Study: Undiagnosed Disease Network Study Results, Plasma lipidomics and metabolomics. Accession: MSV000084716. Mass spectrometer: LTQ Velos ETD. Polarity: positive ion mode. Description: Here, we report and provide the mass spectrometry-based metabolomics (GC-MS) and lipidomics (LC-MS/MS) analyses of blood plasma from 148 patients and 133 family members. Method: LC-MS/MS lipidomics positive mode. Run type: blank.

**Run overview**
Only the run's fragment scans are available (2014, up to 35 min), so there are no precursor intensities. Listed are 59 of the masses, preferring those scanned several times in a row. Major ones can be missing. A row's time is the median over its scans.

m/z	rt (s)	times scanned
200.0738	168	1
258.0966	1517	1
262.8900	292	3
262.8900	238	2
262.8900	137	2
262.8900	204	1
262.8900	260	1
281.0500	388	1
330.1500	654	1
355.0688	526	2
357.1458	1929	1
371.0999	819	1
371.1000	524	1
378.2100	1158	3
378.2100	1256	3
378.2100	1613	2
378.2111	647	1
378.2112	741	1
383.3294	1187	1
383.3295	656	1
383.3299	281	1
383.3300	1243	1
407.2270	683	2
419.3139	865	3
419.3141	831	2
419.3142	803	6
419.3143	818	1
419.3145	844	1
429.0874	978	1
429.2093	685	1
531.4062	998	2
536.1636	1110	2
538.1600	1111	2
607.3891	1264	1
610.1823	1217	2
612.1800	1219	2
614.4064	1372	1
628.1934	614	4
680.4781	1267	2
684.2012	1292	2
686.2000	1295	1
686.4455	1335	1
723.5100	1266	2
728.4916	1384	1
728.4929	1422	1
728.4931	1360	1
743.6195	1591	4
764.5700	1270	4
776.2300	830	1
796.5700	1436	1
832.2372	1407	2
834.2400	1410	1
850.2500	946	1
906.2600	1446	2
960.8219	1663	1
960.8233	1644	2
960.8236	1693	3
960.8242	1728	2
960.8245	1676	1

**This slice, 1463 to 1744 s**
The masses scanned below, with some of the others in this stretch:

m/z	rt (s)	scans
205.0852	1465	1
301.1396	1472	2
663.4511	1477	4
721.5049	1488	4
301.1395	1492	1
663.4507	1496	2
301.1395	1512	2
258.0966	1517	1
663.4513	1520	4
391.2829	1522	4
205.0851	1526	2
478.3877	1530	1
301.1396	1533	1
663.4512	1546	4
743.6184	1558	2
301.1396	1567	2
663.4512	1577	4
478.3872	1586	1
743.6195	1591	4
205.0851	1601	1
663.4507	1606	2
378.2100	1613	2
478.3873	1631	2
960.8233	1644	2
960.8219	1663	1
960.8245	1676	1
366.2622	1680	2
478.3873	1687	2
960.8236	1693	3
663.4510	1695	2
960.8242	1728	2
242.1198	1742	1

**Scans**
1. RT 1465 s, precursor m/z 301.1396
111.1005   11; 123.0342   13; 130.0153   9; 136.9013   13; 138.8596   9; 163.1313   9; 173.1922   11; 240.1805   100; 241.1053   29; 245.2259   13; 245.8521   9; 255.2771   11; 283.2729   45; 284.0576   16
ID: Ion formula C16H22NaO4+; adduct and structure open. Another ion of the same compound would help confirm this.

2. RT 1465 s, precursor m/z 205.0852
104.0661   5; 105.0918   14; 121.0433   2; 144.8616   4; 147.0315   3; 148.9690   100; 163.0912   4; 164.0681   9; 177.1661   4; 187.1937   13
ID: Tentative composition C12H13O3+. A better scan would help confirm this. Some main peaks are unassigned, so the spectrum may be mixed.

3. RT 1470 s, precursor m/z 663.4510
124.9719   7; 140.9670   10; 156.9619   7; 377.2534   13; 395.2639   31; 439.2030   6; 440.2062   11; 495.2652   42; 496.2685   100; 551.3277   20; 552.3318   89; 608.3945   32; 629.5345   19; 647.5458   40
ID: Tentative composition C42H64O4P+. Some main peaks are unassigned, so the spectrum may be mixed.

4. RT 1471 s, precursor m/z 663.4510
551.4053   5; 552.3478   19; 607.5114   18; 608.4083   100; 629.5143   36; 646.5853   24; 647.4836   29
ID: Ion formula C42H64O4P+; adduct and structure open. A better scan would help confirm this. Some main peaks are unassigned, so the spectrum may be mixed.

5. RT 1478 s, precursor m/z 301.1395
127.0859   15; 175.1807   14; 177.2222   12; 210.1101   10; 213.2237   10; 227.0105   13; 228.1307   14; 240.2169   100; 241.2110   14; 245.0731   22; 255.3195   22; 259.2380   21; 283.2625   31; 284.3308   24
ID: Tentative composition C16H22NaO4+. A better scan would help confirm this.

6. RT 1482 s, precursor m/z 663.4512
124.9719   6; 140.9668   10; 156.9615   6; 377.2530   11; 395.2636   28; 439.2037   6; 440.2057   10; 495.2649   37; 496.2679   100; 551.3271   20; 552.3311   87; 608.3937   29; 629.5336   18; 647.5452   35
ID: Tentative composition C42H64O4P+. Some main peaks are unassigned, so the spectrum may be mixed.

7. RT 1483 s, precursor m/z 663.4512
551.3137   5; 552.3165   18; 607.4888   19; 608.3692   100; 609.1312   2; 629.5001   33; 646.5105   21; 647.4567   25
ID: Tentative composition C42H64O4P+. A better scan would help confirm this. Some main peaks are unassigned, so the spectrum may be mixed.

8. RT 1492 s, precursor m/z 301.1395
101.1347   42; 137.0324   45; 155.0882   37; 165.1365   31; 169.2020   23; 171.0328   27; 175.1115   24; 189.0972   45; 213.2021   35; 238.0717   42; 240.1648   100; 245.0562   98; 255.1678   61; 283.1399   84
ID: Tentative composition C16H22NaO4+. A better scan would help confirm this.

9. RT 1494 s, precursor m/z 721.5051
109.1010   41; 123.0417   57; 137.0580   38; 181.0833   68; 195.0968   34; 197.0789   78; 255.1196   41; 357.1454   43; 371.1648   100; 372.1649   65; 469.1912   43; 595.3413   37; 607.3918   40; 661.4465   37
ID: Low-mass fragments fit 109.1010 C8H13+.

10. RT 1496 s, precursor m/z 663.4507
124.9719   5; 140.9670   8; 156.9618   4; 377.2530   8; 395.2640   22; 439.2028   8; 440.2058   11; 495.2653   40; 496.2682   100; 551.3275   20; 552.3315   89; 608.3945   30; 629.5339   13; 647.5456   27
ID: Likely Tris(2,4-di-tert-butylphenyl)phosphate, CC(C)(C)c1ccc(OP(=O)(Oc2ccc(C(C)(C)C)cc2C(C)(C)C)Oc2ccc(C(C)(C)C)cc2C(C)(C)C)c(C(C)(C)C)c1 (C42H63O4P, [M+H]+).

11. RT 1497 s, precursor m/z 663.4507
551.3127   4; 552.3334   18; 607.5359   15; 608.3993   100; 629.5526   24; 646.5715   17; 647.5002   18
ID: Likely Tris(2,4-di-tert-butylphenyl)phosphate, CC(C)(C)c1ccc(OP(=O)(Oc2ccc(C(C)(C)C)cc2C(C)(C)C)Oc2ccc(C(C)(C)C)cc2C(C)(C)C)c(C(C)(C)C)c1 (C42H63O4P, [M+H]+). Likely class: Organic phosphoric acids and derivatives. A better scan would help confirm this.
Possible structures for C42H63O4P [M+H]+ (probability):
- Tris(2,4-di-tert-butylphenyl)phosphate, CC(C)(C)c1ccc(OP(=O)(Oc2ccc(C(C)(C)C)cc2C(C)(C)C)Oc2ccc(C(C)(C)C)cc2C(C)(C)C)c(C(C)(C)C)c1, p=77%
- not listed, p=23%
Peak formulas, by exact mass:
- 552.3334 = C34H49O4P+•
- 608.3993 = C38H57O4P+•

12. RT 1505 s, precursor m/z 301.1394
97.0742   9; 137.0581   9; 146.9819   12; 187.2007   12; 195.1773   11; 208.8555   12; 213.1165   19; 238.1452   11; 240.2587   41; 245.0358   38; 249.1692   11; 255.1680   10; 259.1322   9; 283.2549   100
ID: Tentative composition C16H22NaO4+. A better scan would help confirm this.

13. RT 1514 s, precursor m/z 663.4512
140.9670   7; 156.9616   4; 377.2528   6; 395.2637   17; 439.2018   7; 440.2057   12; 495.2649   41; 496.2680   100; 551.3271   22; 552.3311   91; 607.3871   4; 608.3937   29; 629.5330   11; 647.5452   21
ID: Likely Tris(2,4-di-tert-butylphenyl)phosphate, CC(C)(C)c1ccc(OP(=O)(Oc2ccc(C(C)(C)C)cc2C(C)(C)C)Oc2ccc(C(C)(C)C)cc2C(C)(C)C)c(C(C)(C)C)c1 (C42H63O4P, [M+H]+).

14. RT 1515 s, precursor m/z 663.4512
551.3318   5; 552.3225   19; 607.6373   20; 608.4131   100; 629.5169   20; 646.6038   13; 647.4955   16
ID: Likely Tris(2,4-di-tert-butylphenyl)phosphate, CC(C)(C)c1ccc(OP(=O)(Oc2ccc(C(C)(C)C)cc2C(C)(C)C)Oc2ccc(C(C)(C)C)cc2C(C)(C)C)c(C(C)(C)C)c1 (C42H63O4P, [M+H]+). Likely class: Organic phosphoric acids and derivatives. A better scan would help confirm this.
Possible structures for C42H63O4P [M+H]+ (probability):
- Tris(2,4-di-tert-butylphenyl)phosphate, CC(C)(C)c1ccc(OP(=O)(Oc2ccc(C(C)(C)C)cc2C(C)(C)C)Oc2ccc(C(C)(C)C)cc2C(C)(C)C)c(C(C)(C)C)c1, p=77%
- not listed, p=23%
Peak formulas, by exact mass:
- 551.3318 = C34H48O4P+ (loss of C8H16)

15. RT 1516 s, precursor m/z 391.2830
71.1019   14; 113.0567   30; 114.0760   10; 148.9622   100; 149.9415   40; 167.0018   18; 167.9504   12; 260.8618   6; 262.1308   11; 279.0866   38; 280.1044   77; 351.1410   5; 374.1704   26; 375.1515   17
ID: Tentative composition C24H39O4+. A better scan would help confirm this. Some main peaks are unassigned, so the spectrum may be mixed.

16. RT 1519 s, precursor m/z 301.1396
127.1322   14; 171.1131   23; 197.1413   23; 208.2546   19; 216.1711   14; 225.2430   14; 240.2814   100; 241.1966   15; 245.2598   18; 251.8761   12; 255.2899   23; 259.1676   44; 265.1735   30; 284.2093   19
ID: Tentative composition C16H22NaO4+. A better scan would help confirm this.

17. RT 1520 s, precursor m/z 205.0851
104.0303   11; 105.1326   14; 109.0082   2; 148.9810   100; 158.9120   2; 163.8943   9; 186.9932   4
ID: Tentative composition C12H13O3+. A better scan would help confirm this. Some main peaks are unassigned, so the spectrum may be mixed.

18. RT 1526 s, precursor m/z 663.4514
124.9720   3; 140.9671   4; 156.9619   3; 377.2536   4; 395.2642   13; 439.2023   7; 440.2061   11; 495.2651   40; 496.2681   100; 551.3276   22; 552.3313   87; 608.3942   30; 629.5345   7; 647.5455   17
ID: Likely Tris(2,4-di-tert-butylphenyl)phosphate, CC(C)(C)c1ccc(OP(=O)(Oc2ccc(C(C)(C)C)cc2C(C)(C)C)Oc2ccc(C(C)(C)C)cc2C(C)(C)C)c(C(C)(C)C)c1 (C42H63O4P, [M+H]+).

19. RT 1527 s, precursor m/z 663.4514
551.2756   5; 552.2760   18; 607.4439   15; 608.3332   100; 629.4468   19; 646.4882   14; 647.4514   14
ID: Ion formula C42H64O4P+; adduct and structure open. A better scan would help confirm this. Some main peaks are unassigned, so the spectrum may be mixed.

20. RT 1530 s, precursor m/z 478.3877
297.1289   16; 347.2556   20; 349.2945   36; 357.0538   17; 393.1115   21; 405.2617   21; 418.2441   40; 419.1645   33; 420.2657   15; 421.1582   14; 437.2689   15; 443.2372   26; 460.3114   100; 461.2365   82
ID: Tentative composition C29H52NO4+. A better scan would help confirm this. Some main peaks are unassigned, so the spectrum may be mixed.

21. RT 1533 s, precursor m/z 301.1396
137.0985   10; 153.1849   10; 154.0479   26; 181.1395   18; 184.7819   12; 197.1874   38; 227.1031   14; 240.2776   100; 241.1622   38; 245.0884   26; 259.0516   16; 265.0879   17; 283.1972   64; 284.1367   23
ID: Tentative composition C16H22NaO4+. A better scan would help confirm this.

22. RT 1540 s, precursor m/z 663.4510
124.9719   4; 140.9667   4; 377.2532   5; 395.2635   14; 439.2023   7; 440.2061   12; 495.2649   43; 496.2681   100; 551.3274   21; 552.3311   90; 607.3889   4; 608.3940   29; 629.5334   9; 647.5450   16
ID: Likely Tris(2,4-di-tert-butylphenyl)phosphate, CC(C)(C)c1ccc(OP(=O)(Oc2ccc(C(C)(C)C)cc2C(C)(C)C)Oc2ccc(C(C)(C)C)cc2C(C)(C)C)c(C(C)(C)C)c1 (C42H63O4P, [M+H]+).

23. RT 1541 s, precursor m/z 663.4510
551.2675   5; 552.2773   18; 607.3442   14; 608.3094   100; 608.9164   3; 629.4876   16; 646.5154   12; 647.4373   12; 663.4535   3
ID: Ion formula C42H64O4P+; adduct and structure open. A better scan would help confirm this. Some main peaks are unassigned, so the spectrum may be mixed.

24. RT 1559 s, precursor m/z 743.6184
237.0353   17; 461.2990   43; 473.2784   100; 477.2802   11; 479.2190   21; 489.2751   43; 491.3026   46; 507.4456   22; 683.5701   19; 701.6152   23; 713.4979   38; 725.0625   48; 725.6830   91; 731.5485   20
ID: Tentative composition C47H83O6+. Some main peaks are unassigned, so the spectrum may be mixed.

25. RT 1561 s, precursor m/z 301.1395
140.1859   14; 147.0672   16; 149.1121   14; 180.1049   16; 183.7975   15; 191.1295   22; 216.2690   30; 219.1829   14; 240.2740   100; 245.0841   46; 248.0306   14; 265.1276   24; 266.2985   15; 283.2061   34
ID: Tentative composition C16H22NaO4+. A better scan would help confirm this.

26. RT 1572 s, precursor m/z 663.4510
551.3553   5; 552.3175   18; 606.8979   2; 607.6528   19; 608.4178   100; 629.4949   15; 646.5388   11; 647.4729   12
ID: Likely Tris(2,4-di-tert-butylphenyl)phosphate, CC(C)(C)c1ccc(OP(=O)(Oc2ccc(C(C)(C)C)cc2C(C)(C)C)Oc2ccc(C(C)(C)C)cc2C(C)(C)C)c(C(C)(C)C)c1 (C42H63O4P, [M+H]+). A better scan would help confirm this.
Possible structures for C42H63O4P [M+H]+ (probability):
- Tris(2,4-di-tert-butylphenyl)phosphate, CC(C)(C)c1ccc(OP(=O)(Oc2ccc(C(C)(C)C)cc2C(C)(C)C)Oc2ccc(C(C)(C)C)cc2C(C)(C)C)c(C(C)(C)C)c1, p=77%
- not listed, p=23%

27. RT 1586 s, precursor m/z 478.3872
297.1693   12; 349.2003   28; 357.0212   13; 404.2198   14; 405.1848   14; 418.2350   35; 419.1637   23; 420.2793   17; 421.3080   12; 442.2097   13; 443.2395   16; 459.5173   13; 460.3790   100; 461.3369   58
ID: Tentative composition C29H52NO4+. Some main peaks are unassigned, so the spectrum may be mixed.

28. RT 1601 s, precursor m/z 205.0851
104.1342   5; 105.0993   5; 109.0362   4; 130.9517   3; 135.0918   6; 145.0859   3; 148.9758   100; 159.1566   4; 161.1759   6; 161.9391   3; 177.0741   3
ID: Tentative composition C12H13O3+. A better scan would help confirm this. Some main peaks are unassigned, so the spectrum may be mixed.

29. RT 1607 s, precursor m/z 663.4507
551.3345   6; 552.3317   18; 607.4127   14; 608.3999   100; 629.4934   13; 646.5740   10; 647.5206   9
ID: Tentative composition C42H64O4P+.
Possible structures for C42H63O4P [M+H]+ (probability):
- Tris(2,4-di-tert-butylphenyl)phosphate, CC(C)(C)c1ccc(OP(=O)(Oc2ccc(C(C)(C)C)cc2C(C)(C)C)Oc2ccc(C(C)(C)C)cc2C(C)(C)C)c(C(C)(C)C)c1, p=28%
- not listed, p=72%
Peak formulas, by exact mass:
- 608.3999 = C38H57O4P+•

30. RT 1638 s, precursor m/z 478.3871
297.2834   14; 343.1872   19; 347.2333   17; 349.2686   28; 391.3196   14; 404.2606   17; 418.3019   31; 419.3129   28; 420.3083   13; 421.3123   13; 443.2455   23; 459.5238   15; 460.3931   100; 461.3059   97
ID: Tentative composition C29H52NO4+. A better scan would help confirm this. Some main peaks are unassigned, so the spectrum may be mixed.

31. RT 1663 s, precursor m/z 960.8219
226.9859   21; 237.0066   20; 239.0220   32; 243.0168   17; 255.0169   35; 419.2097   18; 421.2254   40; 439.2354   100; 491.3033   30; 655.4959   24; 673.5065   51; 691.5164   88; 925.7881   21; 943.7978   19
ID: Neutral losses: NH3 to 943.7978, H2O + NH3 to 925.7881.

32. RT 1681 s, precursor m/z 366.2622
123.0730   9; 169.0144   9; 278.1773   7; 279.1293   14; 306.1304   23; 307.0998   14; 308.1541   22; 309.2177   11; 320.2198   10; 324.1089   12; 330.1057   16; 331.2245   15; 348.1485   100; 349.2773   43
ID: Neutral losses: H2O + NH3 to 331.2245, C2H6O to 320.2198.

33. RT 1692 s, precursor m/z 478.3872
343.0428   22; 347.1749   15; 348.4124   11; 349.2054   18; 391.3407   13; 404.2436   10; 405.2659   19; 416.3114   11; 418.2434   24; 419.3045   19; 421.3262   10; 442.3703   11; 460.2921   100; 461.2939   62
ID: Tentative composition C29H52NO4+. A better scan would help confirm this. Some main peaks are unassigned, so the spectrum may be mixed.

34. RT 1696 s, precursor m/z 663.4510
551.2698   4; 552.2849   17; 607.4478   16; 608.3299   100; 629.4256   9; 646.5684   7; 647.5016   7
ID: Ion formula C42H64O4P+; adduct and structure open. A better scan would help confirm this. Some main peaks are unassigned, so the spectrum may be mixed.

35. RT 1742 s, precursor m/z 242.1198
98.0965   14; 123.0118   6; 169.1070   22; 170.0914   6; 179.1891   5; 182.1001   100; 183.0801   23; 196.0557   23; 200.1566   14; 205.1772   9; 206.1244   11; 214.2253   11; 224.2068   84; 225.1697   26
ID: Neutral losses: C2H4O2 to 182.1001. Low-mass fragments fit 98.0965 C6H12N+.

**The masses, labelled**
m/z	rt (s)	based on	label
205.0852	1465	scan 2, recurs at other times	tentatively C12H13O3+ (the spectrum may be mixed) (perhaps background, or a peak's tail)
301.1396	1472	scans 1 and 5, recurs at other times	probably C16H22NaO4+ (perhaps background, or a peak's tail)
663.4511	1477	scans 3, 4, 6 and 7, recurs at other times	tentatively C42H64O4P+ (the spectrum may be mixed) (perhaps background, or a peak's tail)
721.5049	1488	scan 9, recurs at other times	unknown (perhaps background, or a peak's tail)
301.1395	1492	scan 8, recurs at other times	tentatively C16H22NaO4+ (perhaps background, or a peak's tail)
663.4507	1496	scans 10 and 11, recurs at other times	likely Tris(2,4-di-tert-butylphenyl)phosphate, C42H63O4P [M+H]+, usually a lab contaminant (perhaps background, or a peak's tail)
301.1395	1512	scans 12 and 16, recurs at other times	tentatively C16H22NaO4+ (perhaps background, or a peak's tail)
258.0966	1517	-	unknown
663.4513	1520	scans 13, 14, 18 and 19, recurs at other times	likely Tris(2,4-di-tert-butylphenyl)phosphate, C42H63O4P [M+H]+, usually a lab contaminant (perhaps background, or a peak's tail)
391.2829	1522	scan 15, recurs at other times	tentatively C24H39O4+ (the spectrum may be mixed) (perhaps background, or a peak's tail)
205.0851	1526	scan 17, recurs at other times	tentatively C12H13O3+ (the spectrum may be mixed) (perhaps background, or a peak's tail)
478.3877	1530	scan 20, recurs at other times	tentatively C29H52NO4+ (the spectrum may be mixed) (perhaps background, or a peak's tail)
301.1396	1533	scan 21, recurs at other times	tentatively C16H22NaO4+ (perhaps background, or a peak's tail)
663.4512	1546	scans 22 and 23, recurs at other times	likely Tris(2,4-di-tert-butylphenyl)phosphate, C42H63O4P [M+H]+, usually a lab contaminant (perhaps background, or a peak's tail)
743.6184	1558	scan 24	tentatively C47H83O6+ (the spectrum may be mixed)
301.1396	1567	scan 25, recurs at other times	tentatively C16H22NaO4+ (perhaps background, or a peak's tail)
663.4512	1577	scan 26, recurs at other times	likely Tris(2,4-di-tert-butylphenyl)phosphate, C42H63O4P [M+H]+, usually a lab contaminant (perhaps background, or a peak's tail)
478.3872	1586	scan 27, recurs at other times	tentatively C29H52NO4+ (the spectrum may be mixed) (perhaps background, or a peak's tail)
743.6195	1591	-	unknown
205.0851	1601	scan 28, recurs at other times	tentatively C12H13O3+ (the spectrum may be mixed) (perhaps background, or a peak's tail)
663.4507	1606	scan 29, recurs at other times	tentatively C42H64O4P+ (perhaps background, or a peak's tail)
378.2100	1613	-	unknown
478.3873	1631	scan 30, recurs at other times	tentatively C29H52NO4+ (the spectrum may be mixed) (perhaps background, or a peak's tail)
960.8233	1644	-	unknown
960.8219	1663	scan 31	unknown
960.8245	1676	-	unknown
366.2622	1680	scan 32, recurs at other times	unknown (perhaps background, or a peak's tail)
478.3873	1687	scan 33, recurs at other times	tentatively C29H52NO4+ (the spectrum may be mixed) (perhaps background, or a peak's tail)
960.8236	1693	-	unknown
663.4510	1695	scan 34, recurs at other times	probably C42H64O4P+ (the spectrum may be mixed) (perhaps background, or a peak's tail)
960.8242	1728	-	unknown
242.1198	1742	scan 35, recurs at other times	unknown (perhaps background, or a peak's tail)